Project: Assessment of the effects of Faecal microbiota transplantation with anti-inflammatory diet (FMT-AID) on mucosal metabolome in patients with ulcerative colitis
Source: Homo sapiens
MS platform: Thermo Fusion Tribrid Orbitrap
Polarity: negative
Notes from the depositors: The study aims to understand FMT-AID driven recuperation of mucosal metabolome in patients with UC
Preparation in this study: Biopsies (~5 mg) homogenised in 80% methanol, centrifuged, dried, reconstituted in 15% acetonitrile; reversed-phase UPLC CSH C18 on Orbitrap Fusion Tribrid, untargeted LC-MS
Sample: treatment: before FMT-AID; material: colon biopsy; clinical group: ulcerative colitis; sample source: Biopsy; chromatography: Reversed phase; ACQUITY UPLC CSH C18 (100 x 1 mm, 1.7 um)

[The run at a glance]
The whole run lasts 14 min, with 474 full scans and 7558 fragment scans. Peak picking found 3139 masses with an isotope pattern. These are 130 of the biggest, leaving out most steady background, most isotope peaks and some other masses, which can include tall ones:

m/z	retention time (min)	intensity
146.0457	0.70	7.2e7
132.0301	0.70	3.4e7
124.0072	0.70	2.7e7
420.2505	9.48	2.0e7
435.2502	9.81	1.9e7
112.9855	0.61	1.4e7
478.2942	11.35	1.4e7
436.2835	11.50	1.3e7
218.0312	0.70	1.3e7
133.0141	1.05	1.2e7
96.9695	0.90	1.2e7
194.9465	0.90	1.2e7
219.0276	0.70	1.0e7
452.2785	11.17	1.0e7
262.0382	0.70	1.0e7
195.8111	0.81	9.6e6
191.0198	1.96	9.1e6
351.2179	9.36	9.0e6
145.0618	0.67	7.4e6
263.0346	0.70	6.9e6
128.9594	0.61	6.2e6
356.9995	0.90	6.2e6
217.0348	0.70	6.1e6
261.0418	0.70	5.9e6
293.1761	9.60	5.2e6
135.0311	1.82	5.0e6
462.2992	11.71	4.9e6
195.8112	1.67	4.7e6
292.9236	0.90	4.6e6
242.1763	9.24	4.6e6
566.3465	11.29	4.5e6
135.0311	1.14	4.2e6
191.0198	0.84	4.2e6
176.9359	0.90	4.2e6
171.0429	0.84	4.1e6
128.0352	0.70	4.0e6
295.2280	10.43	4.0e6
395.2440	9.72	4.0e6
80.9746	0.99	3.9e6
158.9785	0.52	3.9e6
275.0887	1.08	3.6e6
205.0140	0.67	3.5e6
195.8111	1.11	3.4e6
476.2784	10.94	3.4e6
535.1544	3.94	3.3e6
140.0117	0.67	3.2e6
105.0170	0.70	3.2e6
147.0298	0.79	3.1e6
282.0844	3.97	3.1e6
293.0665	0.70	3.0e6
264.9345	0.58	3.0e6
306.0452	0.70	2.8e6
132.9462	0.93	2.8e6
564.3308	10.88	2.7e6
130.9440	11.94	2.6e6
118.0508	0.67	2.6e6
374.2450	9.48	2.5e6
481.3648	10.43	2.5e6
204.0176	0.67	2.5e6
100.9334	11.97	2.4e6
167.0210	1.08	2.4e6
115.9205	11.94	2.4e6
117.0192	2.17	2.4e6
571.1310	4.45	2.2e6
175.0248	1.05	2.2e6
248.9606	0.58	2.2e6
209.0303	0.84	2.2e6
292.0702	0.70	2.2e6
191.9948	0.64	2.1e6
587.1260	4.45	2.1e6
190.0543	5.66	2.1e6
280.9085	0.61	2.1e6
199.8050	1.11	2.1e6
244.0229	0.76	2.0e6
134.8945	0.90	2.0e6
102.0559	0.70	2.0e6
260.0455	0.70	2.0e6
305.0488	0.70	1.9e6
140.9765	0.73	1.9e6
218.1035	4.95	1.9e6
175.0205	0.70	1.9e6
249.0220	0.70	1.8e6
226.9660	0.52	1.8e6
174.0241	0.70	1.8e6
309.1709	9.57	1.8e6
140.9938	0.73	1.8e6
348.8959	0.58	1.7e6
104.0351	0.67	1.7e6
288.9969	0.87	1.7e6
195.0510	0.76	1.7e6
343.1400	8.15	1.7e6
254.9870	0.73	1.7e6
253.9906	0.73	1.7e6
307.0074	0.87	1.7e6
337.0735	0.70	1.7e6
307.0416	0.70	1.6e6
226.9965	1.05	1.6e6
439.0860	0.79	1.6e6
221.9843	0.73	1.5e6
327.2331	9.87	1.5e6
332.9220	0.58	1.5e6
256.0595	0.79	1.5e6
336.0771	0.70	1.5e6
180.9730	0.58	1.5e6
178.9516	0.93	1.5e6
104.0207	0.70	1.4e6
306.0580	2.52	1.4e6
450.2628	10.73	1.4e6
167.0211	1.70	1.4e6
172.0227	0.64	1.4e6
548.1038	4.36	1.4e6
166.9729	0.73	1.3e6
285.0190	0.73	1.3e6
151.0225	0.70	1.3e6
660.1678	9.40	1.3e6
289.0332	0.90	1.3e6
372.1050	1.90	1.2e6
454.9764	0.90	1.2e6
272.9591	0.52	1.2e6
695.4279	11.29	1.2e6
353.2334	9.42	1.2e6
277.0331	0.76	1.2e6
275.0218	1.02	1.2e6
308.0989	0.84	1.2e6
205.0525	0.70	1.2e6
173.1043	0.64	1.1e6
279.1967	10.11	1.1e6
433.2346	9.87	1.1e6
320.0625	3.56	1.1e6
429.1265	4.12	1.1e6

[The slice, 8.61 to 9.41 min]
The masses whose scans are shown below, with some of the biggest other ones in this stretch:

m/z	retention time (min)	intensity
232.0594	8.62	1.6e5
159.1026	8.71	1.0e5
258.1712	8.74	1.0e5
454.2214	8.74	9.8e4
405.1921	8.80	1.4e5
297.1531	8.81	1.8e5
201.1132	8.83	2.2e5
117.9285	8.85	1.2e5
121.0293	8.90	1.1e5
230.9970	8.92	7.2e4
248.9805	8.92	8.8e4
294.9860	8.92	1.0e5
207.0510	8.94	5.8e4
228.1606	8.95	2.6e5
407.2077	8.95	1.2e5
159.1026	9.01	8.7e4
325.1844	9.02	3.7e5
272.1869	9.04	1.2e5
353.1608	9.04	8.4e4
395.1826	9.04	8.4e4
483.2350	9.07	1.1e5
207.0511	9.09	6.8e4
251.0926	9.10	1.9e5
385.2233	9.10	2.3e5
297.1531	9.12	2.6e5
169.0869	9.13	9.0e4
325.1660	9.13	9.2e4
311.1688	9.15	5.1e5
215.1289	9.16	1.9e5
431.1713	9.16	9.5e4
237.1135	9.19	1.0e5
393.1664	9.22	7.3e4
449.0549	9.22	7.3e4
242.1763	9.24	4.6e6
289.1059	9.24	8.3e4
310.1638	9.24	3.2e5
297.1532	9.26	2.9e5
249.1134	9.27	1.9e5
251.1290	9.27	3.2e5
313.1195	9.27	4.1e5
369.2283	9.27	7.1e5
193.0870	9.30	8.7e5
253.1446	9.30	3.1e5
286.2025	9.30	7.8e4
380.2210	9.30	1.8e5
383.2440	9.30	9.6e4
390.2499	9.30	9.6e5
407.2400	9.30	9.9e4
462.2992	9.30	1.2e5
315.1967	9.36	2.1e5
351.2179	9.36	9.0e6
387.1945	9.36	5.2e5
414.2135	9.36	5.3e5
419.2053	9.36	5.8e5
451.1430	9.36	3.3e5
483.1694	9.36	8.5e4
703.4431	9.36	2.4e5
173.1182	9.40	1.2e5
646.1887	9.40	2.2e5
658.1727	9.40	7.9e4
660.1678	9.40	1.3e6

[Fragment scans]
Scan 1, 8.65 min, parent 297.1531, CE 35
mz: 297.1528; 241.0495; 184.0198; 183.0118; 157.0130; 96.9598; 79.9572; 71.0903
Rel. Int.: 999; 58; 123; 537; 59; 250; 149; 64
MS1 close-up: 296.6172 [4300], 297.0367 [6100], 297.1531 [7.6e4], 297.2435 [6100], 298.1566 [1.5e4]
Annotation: C16H25O3S-; most likely C16H26O3S as [M-H]-. No structure assigned. Confidence 0.92. Class: Benzene and substituted derivatives.
Assigned peaks: 297.1528: precursor; 184.0198: C8H8O3S-•; 183.0118: C8H7O3S-
Structure candidates for C16H26O3S [M-H]-, most likely first: 4-decan-3-ylbenzenesulfonic acid, CCCCCCCC(CC)c1ccc(S(=O)(=O)O)cc1 (0.17); 4-decan-2-ylbenzenesulfonic acid, CCCCCCCCC(C)c1ccc(S(=O)(=O)O)cc1 (0.07); 4-decylbenzenesulfonic acid, CCCCCCCCCCc1ccc(S(=O)(=O)O)cc1 (0.05); 4-decan-5-ylbenzenesulfonic acid, CCCCCC(CCCC)c1ccc(S(=O)(=O)O)cc1 (0.04); C10-LAS, CCCCCCC(CCC)c1ccc(S(=O)(=O)O)cc1 (0.04); not listed (0.63)

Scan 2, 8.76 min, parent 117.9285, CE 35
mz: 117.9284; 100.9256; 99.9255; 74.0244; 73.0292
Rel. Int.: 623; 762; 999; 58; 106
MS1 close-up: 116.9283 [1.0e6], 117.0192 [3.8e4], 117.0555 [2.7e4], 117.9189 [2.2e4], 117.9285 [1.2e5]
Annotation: Likely inorganic or metal-containing ion. Confidence 0.80.

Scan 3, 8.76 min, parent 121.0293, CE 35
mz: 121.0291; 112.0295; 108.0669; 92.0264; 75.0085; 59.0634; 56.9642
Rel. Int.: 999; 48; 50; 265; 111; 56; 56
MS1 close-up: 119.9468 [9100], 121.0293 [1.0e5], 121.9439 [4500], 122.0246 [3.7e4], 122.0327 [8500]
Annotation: The ion is C7H5O2-. A better scan would help confirm this.

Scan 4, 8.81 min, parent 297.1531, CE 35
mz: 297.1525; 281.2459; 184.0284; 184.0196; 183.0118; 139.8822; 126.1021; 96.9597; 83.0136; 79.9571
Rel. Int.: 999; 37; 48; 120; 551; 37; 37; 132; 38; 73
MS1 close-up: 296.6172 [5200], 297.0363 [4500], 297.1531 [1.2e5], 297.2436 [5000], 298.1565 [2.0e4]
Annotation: C16H25O3S-; most likely C16H26O3S as [M-H]-. No structure assigned. Confidence 0.95. Class: Benzene and substituted derivatives.
Assigned peaks: 297.1525: precursor; 184.0196: C8H8O3S-•; 183.0118: C8H7O3S-; 83.0136: C4H3O2-
Structure candidates for C16H26O3S [M-H]-, most likely first: 4-decan-3-ylbenzenesulfonic acid, CCCCCCCC(CC)c1ccc(S(=O)(=O)O)cc1 (0.18); 4-decan-2-ylbenzenesulfonic acid, CCCCCCCCC(C)c1ccc(S(=O)(=O)O)cc1 (0.07); 4-decylbenzenesulfonic acid, CCCCCCCCCCc1ccc(S(=O)(=O)O)cc1 (0.05); 4-decan-5-ylbenzenesulfonic acid, CCCCCC(CCCC)c1ccc(S(=O)(=O)O)cc1 (0.04); C10-LAS, CCCCCCC(CCC)c1ccc(S(=O)(=O)O)cc1 (0.04); not listed (0.62)

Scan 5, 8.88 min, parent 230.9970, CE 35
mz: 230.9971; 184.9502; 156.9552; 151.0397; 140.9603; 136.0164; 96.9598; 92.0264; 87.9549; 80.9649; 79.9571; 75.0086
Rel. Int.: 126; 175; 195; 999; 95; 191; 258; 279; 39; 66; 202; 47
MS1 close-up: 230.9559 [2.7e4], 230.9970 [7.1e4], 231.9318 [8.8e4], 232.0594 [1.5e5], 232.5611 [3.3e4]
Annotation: C8H7O6S-; most likely C8H8O6S as [M-H]-. No structure assigned. Confidence 0.99.
Assigned peaks: 230.9971: precursor; 151.0397: C8H7O3- (SO3 lost); 136.0164: C7H4O3-•; 96.9598: HO4S-; 92.0264: C6H4O-•; 80.9649: HO3S-; 75.0086: C2H3O3-
Structure candidates for C8H8O6S [M-H]-, most likely first: methyl-4-hydroxybenzoate O-sulfate, COC(=O)c1ccc(OS(=O)(=O)O)cc1 (0.27); Vanillin-4-sulfate, COc1cc(C=O)ccc1OS(=O)(=O)O (0.04); COC(=O)c1cccc(OS(=O)(=O)O)c1 (in silico) (0.04); not listed (0.65)

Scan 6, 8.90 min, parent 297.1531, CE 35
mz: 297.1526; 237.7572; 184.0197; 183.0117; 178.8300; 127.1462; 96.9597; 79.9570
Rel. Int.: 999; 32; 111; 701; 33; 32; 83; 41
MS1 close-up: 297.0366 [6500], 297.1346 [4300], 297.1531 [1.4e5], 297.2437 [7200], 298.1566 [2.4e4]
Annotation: C16H25O3S-; most likely C16H26O3S as [M-H]-. No structure assigned. Confidence 0.97. Class: Benzene and substituted derivatives.
Assigned peaks: 297.1526: precursor; 184.0197: C8H8O3S-•; 183.0117: C8H7O3S-
Structure candidates for C16H26O3S [M-H]-, most likely first: 4-decan-3-ylbenzenesulfonic acid, CCCCCCCC(CC)c1ccc(S(=O)(=O)O)cc1 (0.18); 4-decan-2-ylbenzenesulfonic acid, CCCCCCCCC(C)c1ccc(S(=O)(=O)O)cc1 (0.07); 4-decylbenzenesulfonic acid, CCCCCCCCCCc1ccc(S(=O)(=O)O)cc1 (0.05); 4-decan-5-ylbenzenesulfonic acid, CCCCCC(CCCC)c1ccc(S(=O)(=O)O)cc1 (0.04); C10-LAS, CCCCCCC(CCC)c1ccc(S(=O)(=O)O)cc1 (0.04); not listed (0.62)

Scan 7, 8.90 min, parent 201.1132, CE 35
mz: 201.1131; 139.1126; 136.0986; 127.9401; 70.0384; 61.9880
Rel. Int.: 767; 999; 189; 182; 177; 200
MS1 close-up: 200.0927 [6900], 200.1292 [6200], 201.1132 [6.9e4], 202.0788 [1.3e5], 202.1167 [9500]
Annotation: The ion is C10H17O4-. Confidence 1.00.
Assigned peaks: 201.1131: precursor; 139.1126: C9H15O- (CH2O3 lost)

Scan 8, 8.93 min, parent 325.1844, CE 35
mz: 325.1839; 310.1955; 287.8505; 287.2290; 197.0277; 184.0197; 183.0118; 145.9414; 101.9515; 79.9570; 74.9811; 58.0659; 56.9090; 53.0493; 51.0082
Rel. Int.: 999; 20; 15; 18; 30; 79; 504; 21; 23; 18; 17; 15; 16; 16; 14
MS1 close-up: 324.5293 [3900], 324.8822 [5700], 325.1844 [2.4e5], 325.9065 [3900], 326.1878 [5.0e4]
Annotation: C18H29O3S-; most likely C18H30O3S as [M-H]-. No structure assigned. Confidence 0.96. Class: Benzene and substituted derivatives.
Assigned peaks: 325.1839: precursor; 197.0277: C9H9O3S-; 184.0197: C8H8O3S-•; 183.0118: C8H7O3S-
Structure candidates for C18H30O3S [M-H]-, most likely first: 4-dodecan-2-ylbenzenesulfonic acid, CCCCCCCCCCC(C)c1ccc(S(=O)(=O)O)cc1 (0.24); 4-dodecan-3-ylbenzenesulfonic acid, CCCCCCCCCC(CC)c1ccc(S(=O)(=O)O)cc1 (0.23); Dodecylbenzenesulfonic acid, CCCCCCCCCCCCc1ccc(S(=O)(=O)O)cc1 (0.05); not listed (0.48)

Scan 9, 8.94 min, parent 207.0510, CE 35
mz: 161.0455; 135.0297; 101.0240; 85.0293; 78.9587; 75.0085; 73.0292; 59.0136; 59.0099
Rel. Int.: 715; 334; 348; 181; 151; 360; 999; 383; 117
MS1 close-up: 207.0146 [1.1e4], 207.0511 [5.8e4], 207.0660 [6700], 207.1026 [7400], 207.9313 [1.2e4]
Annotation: The ion is C7H11O7-. Confidence 1.00.
Assigned peaks: 161.0455: C6H9O5- (CH2O2 lost); 135.0297: C4H7O5- (C3H4O2 lost); 101.0240: C4H5O3-; 85.0293: C4H5O2-; 75.0085: C2H3O3-; 73.0292: C3H5O2-; 59.0136: C2H3O2-

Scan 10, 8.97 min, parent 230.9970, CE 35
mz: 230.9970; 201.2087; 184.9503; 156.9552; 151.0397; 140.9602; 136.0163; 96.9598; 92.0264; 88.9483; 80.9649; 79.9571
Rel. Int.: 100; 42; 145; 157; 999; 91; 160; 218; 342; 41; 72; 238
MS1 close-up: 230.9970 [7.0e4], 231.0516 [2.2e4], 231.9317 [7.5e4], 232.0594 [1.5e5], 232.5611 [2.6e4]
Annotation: C8H7O6S-; most likely C8H8O6S as [M-H]-. No structure assigned. Confidence 0.99.
Assigned peaks: 230.9970: precursor; 151.0397: C8H7O3- (SO3 lost); 136.0163: C7H4O3-•; 96.9598: HO4S-; 92.0264: C6H4O-•; 80.9649: HO3S-
Structure candidates for C8H8O6S [M-H]-, most likely first: methyl-4-hydroxybenzoate O-sulfate, COC(=O)c1ccc(OS(=O)(=O)O)cc1 (0.27); Vanillin-4-sulfate, COc1cc(C=O)ccc1OS(=O)(=O)O (0.04); COC(=O)c1cccc(OS(=O)(=O)O)c1 (in silico) (0.04); not listed (0.65)

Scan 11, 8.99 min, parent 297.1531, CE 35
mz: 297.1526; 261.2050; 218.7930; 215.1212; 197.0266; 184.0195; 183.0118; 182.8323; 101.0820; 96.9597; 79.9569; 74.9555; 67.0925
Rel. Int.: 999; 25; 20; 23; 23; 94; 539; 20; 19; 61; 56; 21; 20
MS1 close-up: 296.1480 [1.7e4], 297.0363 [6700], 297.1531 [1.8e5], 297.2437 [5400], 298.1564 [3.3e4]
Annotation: C16H25O3S-; most likely C16H26O3S as [M-H]-. No structure assigned. Confidence 0.96. Class: Benzene and substituted derivatives.
Assigned peaks: 297.1526: precursor; 197.0266: C9H9O3S-; 184.0195: C8H8O3S-•; 183.0118: C8H7O3S-
Structure candidates for C16H26O3S [M-H]-, most likely first: 4-decan-3-ylbenzenesulfonic acid, CCCCCCCC(CC)c1ccc(S(=O)(=O)O)cc1 (0.18); 4-decan-2-ylbenzenesulfonic acid, CCCCCCCCC(C)c1ccc(S(=O)(=O)O)cc1 (0.07); 4-decylbenzenesulfonic acid, CCCCCCCCCCc1ccc(S(=O)(=O)O)cc1 (0.05); 4-decan-5-ylbenzenesulfonic acid, CCCCCC(CCCC)c1ccc(S(=O)(=O)O)cc1 (0.04); C10-LAS, CCCCCCC(CCC)c1ccc(S(=O)(=O)O)cc1 (0.04); not listed (0.62)

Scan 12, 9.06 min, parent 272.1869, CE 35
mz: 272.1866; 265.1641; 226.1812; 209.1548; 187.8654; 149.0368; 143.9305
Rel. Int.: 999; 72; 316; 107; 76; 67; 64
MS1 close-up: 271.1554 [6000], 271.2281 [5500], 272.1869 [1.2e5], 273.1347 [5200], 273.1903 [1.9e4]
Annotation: The ion is C14H26NO4-. Confidence 0.92.
Assigned peaks: 272.1866: precursor; 226.1812: C13H24NO2- (CH2O2 lost); 209.1548: C13H21O2- (CH5NO2 lost)

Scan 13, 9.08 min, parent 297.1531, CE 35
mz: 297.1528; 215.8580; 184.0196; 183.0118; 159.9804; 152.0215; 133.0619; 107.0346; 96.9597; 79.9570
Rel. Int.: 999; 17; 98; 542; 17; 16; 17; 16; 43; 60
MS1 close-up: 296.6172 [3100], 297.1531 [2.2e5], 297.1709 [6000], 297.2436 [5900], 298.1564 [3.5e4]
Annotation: C16H25O3S-; most likely C16H26O3S as [M-H]-. No structure assigned. Confidence 0.97. Class: Benzene and substituted derivatives.
Assigned peaks: 297.1528: precursor; 184.0196: C8H8O3S-•; 183.0118: C8H7O3S-
Structure candidates for C16H26O3S [M-H]-, most likely first: 4-decan-3-ylbenzenesulfonic acid, CCCCCCCC(CC)c1ccc(S(=O)(=O)O)cc1 (0.18); 4-decan-2-ylbenzenesulfonic acid, CCCCCCCCC(C)c1ccc(S(=O)(=O)O)cc1 (0.07); 4-decylbenzenesulfonic acid, CCCCCCCCCCc1ccc(S(=O)(=O)O)cc1 (0.05); 4-decan-5-ylbenzenesulfonic acid, CCCCCC(CCCC)c1ccc(S(=O)(=O)O)cc1 (0.04); C10-LAS, CCCCCCC(CCC)c1ccc(S(=O)(=O)O)cc1 (0.04); not listed (0.62)

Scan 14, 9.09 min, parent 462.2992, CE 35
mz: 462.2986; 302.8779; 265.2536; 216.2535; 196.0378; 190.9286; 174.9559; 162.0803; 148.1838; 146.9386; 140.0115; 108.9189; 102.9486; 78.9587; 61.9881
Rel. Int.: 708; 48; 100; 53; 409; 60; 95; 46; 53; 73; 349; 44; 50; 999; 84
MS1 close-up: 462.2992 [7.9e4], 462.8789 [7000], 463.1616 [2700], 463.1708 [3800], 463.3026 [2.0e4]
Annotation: C23H45NO6P-; most likely C23H46NO6P as [M-H]-. No structure assigned. Confidence 0.96. Class: Glycerophospholipids.
Assigned peaks: 462.2986: precursor; 265.2536: C18H33O-; 196.0378: C5H11NO5P-; 140.0115: C2H7NO4P-; 78.9587: O3P-

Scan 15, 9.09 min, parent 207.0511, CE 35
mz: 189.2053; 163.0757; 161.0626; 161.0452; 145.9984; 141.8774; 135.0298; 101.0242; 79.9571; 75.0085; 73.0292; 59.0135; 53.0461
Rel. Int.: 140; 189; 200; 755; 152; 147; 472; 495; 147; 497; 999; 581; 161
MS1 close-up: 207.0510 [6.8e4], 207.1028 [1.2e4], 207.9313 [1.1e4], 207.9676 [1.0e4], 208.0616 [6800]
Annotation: The ion is C7H11O7-. Confidence 1.00.
Assigned peaks: 161.0452: C6H9O5- (CH2O2 lost); 135.0298: C4H7O5- (C3H4O2 lost); 101.0242: C4H5O3-; 75.0085: C2H3O3-; 73.0292: C3H5O2-; 59.0135: C2H3O2-

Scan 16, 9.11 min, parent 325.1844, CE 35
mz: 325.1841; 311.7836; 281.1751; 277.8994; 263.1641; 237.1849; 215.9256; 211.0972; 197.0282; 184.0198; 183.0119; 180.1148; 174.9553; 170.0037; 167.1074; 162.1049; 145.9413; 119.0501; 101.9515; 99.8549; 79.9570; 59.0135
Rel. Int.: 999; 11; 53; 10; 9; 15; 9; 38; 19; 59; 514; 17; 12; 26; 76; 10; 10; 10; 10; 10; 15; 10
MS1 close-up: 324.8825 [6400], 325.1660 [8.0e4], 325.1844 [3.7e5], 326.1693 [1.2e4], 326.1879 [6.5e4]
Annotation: C18H29O3S-; most likely C18H30O3S as [M-H]-. No structure assigned. Confidence 0.98. Class: Benzene and substituted derivatives.
Assigned peaks: 325.1841: precursor; 184.0198: C8H8O3S-•; 183.0119: C8H7O3S-; 167.1074: C10H15O2-
Structure candidates for C18H30O3S [M-H]-, most likely first: 4-dodecan-2-ylbenzenesulfonic acid, CCCCCCCCCCC(C)c1ccc(S(=O)(=O)O)cc1 (0.24); 4-dodecan-3-ylbenzenesulfonic acid, CCCCCCCCCC(CC)c1ccc(S(=O)(=O)O)cc1 (0.23); Dodecylbenzenesulfonic acid, CCCCCCCCCCCCc1ccc(S(=O)(=O)O)cc1 (0.05); not listed (0.48)

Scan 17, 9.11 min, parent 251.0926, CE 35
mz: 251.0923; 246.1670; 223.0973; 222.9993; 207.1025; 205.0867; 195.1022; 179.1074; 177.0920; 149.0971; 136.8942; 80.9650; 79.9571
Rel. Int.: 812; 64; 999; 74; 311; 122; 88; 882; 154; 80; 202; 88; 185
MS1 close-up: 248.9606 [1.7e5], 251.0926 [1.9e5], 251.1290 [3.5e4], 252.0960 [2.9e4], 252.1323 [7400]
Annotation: The ion is C13H15O5-. Confidence 0.99.
Assigned peaks: 251.0923: precursor; 223.0973: C12H15O4- (CO lost); 207.1025: C12H15O3- (CO2 lost); 205.0867: C12H13O3- (CH2O2 lost); 195.1022: C11H15O3- (C2O2 lost); 179.1074: C11H15O2- (C2O3 lost); 177.0920: C11H13O2- (C2H2O3 lost); 149.0971: C10H13O-

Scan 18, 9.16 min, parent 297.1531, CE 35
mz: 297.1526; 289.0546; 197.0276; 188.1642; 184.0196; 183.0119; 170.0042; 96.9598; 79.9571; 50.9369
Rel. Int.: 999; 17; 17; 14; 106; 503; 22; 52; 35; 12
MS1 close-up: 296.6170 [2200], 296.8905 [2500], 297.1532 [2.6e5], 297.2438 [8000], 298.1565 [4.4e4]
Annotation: C16H25O3S-; most likely C16H26O3S as [M-H]-. No structure assigned. Confidence 0.99. Class: Benzene and substituted derivatives.
Assigned peaks: 297.1526: precursor; 184.0196: C8H8O3S-•; 183.0119: C8H7O3S-
Structure candidates for C16H26O3S [M-H]-, most likely first: 4-decan-3-ylbenzenesulfonic acid, CCCCCCCC(CC)c1ccc(S(=O)(=O)O)cc1 (0.19); 4-decan-2-ylbenzenesulfonic acid, CCCCCCCCC(C)c1ccc(S(=O)(=O)O)cc1 (0.07); 4-decylbenzenesulfonic acid, CCCCCCCCCCc1ccc(S(=O)(=O)O)cc1 (0.05); 4-decan-5-ylbenzenesulfonic acid, CCCCCC(CCCC)c1ccc(S(=O)(=O)O)cc1 (0.04); C10-LAS, CCCCCCC(CCC)c1ccc(S(=O)(=O)O)cc1 (0.04); not listed (0.61)

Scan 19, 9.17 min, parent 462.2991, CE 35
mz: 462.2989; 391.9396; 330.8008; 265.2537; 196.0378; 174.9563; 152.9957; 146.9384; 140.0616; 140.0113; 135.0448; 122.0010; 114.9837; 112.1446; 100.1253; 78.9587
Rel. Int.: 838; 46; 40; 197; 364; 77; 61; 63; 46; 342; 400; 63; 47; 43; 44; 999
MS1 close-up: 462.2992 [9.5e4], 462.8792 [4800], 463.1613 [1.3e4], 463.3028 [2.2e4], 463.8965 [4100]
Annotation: C23H45NO6P-; most likely C23H46NO6P as [M-H]-. No structure assigned. Confidence 0.96. Class: Glycerophospholipids.
Assigned peaks: 462.2989: precursor; 265.2537: C18H33O-; 196.0378: C5H11NO5P-; 152.9957: C3H6O5P-; 140.0113: C2H7NO4P-; 135.0448: C8H7O2-; 122.0010: C2H5NO3P-; 78.9587: O3P-

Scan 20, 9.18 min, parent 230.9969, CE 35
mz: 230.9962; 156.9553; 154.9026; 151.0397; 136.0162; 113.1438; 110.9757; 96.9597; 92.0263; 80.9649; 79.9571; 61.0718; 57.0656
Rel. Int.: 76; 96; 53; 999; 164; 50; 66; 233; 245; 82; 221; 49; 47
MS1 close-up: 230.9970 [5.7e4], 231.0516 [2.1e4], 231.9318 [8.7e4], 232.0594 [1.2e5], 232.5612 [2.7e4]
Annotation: C8H7O6S-; most likely C8H8O6S as [M-H]-. No structure assigned. Confidence 0.97.
Assigned peaks: 230.9962: precursor; 151.0397: C8H7O3- (SO3 lost); 136.0162: C7H4O3-•; 110.9757: CH3O4S-; 96.9597: HO4S-; 92.0263: C6H4O-•; 80.9649: HO3S-
Structure candidates for C8H8O6S [M-H]-, most likely first: methyl-4-hydroxybenzoate O-sulfate, COC(=O)c1ccc(OS(=O)(=O)O)cc1 (0.27); Vanillin-4-sulfate, COc1cc(C=O)ccc1OS(=O)(=O)O (0.04); COC(=O)c1cccc(OS(=O)(=O)O)c1 (in silico) (0.04); not listed (0.65)

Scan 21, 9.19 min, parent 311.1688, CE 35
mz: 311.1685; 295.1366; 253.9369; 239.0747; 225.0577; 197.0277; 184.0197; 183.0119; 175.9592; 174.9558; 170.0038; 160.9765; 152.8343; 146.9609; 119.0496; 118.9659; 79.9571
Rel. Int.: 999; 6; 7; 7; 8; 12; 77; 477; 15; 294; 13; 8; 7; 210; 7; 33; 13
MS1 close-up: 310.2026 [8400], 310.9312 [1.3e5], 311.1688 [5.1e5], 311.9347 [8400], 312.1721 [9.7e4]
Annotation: C17H27O3S-; most likely C17H28O3S as [M-H]-. No structure assigned. Confidence 1.00. Class: Benzene and substituted derivatives.
Assigned peaks: 311.1685: precursor; 184.0197: C8H8O3S-•; 183.0119: C8H7O3S-
Structure candidates for C17H28O3S [M-H]-, most likely first: 4-undecan-3-ylbenzenesulfonic acid, CCCCCCCCC(CC)c1ccc(S(=O)(=O)O)cc1 (0.12); 4-undecan-6-ylbenzenesulfonic acid, CCCCCC(CCCCC)c1ccc(S(=O)(=O)O)cc1 (0.11); 4-undecan-2-ylbenzenesulfonic acid, CCCCCCCCCC(C)c1ccc(S(=O)(=O)O)cc1 (0.06); C11-LAS, CCCCCCC(CCCC)c1ccc(S(=O)(=O)O)cc1 (0.05); not listed (0.66)

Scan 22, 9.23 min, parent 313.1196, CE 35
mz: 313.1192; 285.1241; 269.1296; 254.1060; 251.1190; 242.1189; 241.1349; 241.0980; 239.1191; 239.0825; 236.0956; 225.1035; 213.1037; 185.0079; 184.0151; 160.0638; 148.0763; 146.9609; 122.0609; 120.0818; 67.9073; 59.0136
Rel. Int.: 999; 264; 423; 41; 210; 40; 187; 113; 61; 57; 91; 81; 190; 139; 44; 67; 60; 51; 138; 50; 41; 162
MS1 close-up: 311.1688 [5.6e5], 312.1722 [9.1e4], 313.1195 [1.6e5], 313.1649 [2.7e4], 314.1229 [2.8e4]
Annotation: The ion is C17H17N2O4-. Confidence 0.98.
Assigned peaks: 313.1192: precursor; 285.1241: C16H17N2O3- (CO lost); 269.1296: C16H17N2O2- (CO2 lost); 251.1190: C16H15N2O- (CH2O3 lost); 242.1189: C15H16NO2- (C2HNO2 lost); 241.1349: C15H17N2O- (C2O3 lost); 241.0980: C14H13N2O2- (C3H4O2 lost); 239.1191: C15H15N2O- (C2H2O3 lost); 239.0825: C14H11N2O2- (C3H6O2 lost); 236.0956: C15H12N2O-•; 225.1035: C14H13N2O- (C3H4O3 lost); 213.1037: C13H13N2O-; 160.0638: C9H8N2O-•; 148.0763: C9H10NO-; 122.0609: C7H8NO-; 120.0818: C8H10N-; 59.0136: C2H3O2-

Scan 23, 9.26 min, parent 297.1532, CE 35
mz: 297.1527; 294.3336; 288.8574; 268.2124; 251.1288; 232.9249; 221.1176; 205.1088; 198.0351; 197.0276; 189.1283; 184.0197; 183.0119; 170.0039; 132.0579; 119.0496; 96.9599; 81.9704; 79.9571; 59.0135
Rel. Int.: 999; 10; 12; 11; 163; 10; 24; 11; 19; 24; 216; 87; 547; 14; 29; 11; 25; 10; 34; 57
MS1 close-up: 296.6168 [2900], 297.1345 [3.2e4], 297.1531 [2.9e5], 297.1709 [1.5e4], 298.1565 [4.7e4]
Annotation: C16H25O3S-; most likely C16H26O3S as [M-H]-. No structure assigned. Confidence 0.98. Class: Benzene and substituted derivatives.
Assigned peaks: 297.1527: precursor; 221.1176: C13H17O3- (C3H8S lost); 197.0276: C9H9O3S-; 189.1283: C13H17O-; 184.0197: C8H8O3S-•; 183.0119: C8H7O3S-; 59.0135: C2H3O2-
Structure candidates for C16H26O3S [M-H]-, most likely first: 4-decan-3-ylbenzenesulfonic acid, CCCCCCCC(CC)c1ccc(S(=O)(=O)O)cc1 (0.04); C10-LAS, CCCCCCC(CCC)c1ccc(S(=O)(=O)O)cc1 (0.04); 4-decan-2-ylbenzenesulfonic acid, CCCCCCCCC(C)c1ccc(S(=O)(=O)O)cc1 (0.03); not listed (0.89)

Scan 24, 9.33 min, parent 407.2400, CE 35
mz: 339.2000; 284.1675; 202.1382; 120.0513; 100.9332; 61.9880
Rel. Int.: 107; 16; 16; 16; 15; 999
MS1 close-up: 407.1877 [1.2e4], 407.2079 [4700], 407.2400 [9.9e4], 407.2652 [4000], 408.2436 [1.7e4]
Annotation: Tentative formulas, best first: C18H35N2O8- 0.39.

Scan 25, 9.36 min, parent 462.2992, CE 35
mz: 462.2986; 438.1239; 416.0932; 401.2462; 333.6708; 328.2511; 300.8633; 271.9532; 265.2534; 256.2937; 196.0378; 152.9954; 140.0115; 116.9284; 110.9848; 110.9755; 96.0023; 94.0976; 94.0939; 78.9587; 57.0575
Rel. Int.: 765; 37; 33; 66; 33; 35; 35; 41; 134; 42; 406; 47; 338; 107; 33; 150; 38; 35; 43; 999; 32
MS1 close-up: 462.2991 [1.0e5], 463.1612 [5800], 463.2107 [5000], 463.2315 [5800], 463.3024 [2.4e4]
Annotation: C23H45NO6P-; most likely C23H46NO6P as [M-H]-. No structure assigned. Confidence 0.97. Class: Glycerophospholipids.
Assigned peaks: 462.2986: precursor; 401.2462: C21H38O5P- (C2H7NO lost); 265.2534: C18H33O-; 196.0378: C5H11NO5P-; 152.9954: C3H6O5P-; 140.0115: C2H7NO4P-; 78.9587: O3P-

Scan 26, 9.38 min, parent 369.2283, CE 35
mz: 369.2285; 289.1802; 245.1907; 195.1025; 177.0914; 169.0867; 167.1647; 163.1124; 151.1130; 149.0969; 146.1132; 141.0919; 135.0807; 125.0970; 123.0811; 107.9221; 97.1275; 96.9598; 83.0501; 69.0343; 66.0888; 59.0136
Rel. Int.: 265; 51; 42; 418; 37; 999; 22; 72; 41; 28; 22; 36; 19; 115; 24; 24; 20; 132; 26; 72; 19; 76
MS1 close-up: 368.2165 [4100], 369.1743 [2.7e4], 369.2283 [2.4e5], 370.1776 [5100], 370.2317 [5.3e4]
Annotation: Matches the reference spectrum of TXB2. Formula C20H34O6, ion [M-H]-, structure CCCCCC(O)C=CC1OC(O)CC(O)C1CC=CCCCC(=O)O. (Lipids and lipid-like molecules > Fatty Acyls).
Assigned peaks: 369.2285: precursor; 289.1802: C18H25O3-; 195.1025: C11H15O3-; 177.0914: C11H13O2-; 169.0867: C9H13O3-; 151.1130: C10H15O-; 141.0919: C8H13O2-; 125.0970: C8H13O- (*C=CC(O)CCCCC); 69.0343: C4H5O-; 59.0136: C2H3O2- acetate or sugar cross-ring ion

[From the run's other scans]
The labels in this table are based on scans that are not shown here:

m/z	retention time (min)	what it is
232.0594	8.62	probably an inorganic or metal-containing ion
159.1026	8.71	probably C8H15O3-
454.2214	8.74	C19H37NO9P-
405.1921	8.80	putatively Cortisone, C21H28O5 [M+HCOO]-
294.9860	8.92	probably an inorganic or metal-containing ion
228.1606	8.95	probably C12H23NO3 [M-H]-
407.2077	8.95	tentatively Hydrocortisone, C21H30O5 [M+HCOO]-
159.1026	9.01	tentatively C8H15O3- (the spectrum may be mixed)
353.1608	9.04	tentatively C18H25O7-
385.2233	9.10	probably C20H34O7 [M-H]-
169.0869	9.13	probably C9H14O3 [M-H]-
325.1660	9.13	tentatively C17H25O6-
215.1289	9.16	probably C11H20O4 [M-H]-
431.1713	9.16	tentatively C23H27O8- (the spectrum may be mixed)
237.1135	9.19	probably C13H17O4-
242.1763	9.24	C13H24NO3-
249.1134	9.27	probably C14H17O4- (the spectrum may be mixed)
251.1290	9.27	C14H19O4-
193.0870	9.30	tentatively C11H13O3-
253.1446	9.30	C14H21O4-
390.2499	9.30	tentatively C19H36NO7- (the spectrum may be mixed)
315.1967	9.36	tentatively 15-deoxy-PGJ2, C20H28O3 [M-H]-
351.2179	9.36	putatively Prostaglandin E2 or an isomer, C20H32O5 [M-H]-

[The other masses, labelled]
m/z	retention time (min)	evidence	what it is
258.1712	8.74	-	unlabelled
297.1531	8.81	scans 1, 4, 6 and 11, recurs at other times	probably C16H26O3S [M-H]- (perhaps background, or a peak's tail)
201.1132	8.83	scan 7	C10H17O4-
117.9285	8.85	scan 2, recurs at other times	probably an inorganic or metal-containing ion (perhaps background, or a peak's tail)
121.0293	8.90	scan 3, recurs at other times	probably C7H5O2- (perhaps background, or a peak's tail)
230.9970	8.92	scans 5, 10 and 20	probably C8H8O6S [M-H]-
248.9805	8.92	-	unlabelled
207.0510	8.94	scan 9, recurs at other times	C7H11O7- (perhaps background, or a peak's tail)
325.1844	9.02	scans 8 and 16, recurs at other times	probably C18H30O3S [M-H]- (perhaps background, or a peak's tail)
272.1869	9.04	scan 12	C14H26NO4-
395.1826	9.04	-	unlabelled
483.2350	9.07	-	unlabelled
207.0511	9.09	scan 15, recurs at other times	C7H11O7- (perhaps background, or a peak's tail)
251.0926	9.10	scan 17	C13H15O5-
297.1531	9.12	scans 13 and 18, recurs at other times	probably C16H26O3S [M-H]- (perhaps background, or a peak's tail)
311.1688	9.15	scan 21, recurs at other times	probably C17H28O3S [M-H]- (perhaps background, or a peak's tail)
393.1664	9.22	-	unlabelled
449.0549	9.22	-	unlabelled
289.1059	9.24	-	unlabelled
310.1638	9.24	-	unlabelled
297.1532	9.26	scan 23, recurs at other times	probably C16H26O3S [M-H]- (perhaps background, or a peak's tail)
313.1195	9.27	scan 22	C17H17N2O4-
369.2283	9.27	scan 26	putatively TXB2, C20H34O6 [M-H]-
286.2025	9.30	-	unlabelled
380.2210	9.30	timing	probably [M+Cl]- of the molecule that gives 390.2499 (tentatively C18H35NO5)
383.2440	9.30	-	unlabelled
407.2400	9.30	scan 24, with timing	probably [M+NO3]- of the molecule that gives 390.2499 (tentatively C18H35NO5)
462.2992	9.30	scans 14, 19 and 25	probably C23H46NO6P [M-H]-
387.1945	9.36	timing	probably [M+Cl]- of the molecule that gives 351.2179 (putatively Prostaglandin E2 or an isomer)
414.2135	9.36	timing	probably [M+NO3]- of the molecule that gives 351.2179 (putatively Prostaglandin E2 or an isomer)
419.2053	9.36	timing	probably [M-H+HCOONa]- of the molecule that gives 351.2179 (putatively Prostaglandin E2 or an isomer)
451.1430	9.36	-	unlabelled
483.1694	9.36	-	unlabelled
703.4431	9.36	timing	probably [2M-H]- of the molecule that gives 351.2179 (putatively Prostaglandin E2 or an isomer)
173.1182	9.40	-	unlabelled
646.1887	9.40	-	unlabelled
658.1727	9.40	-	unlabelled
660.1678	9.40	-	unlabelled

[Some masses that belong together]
- At 9.30 min, 3 masses probably come from one molecule, C18H35NO5: 390.2499 [M+HCOO]-, 380.2210 [M+Cl]- and 407.2400 [M+NO3]-.
- At 9.36 min, 5 masses probably come from one molecule, putatively Prostaglandin E2 or an isomer (C20H32O5): 351.2179 [M-H]-, 387.1945 [M+Cl]-, 414.2135 [M+NO3]-, 419.2053 [M-H+HCOONa]- and 703.4431 [2M-H]-.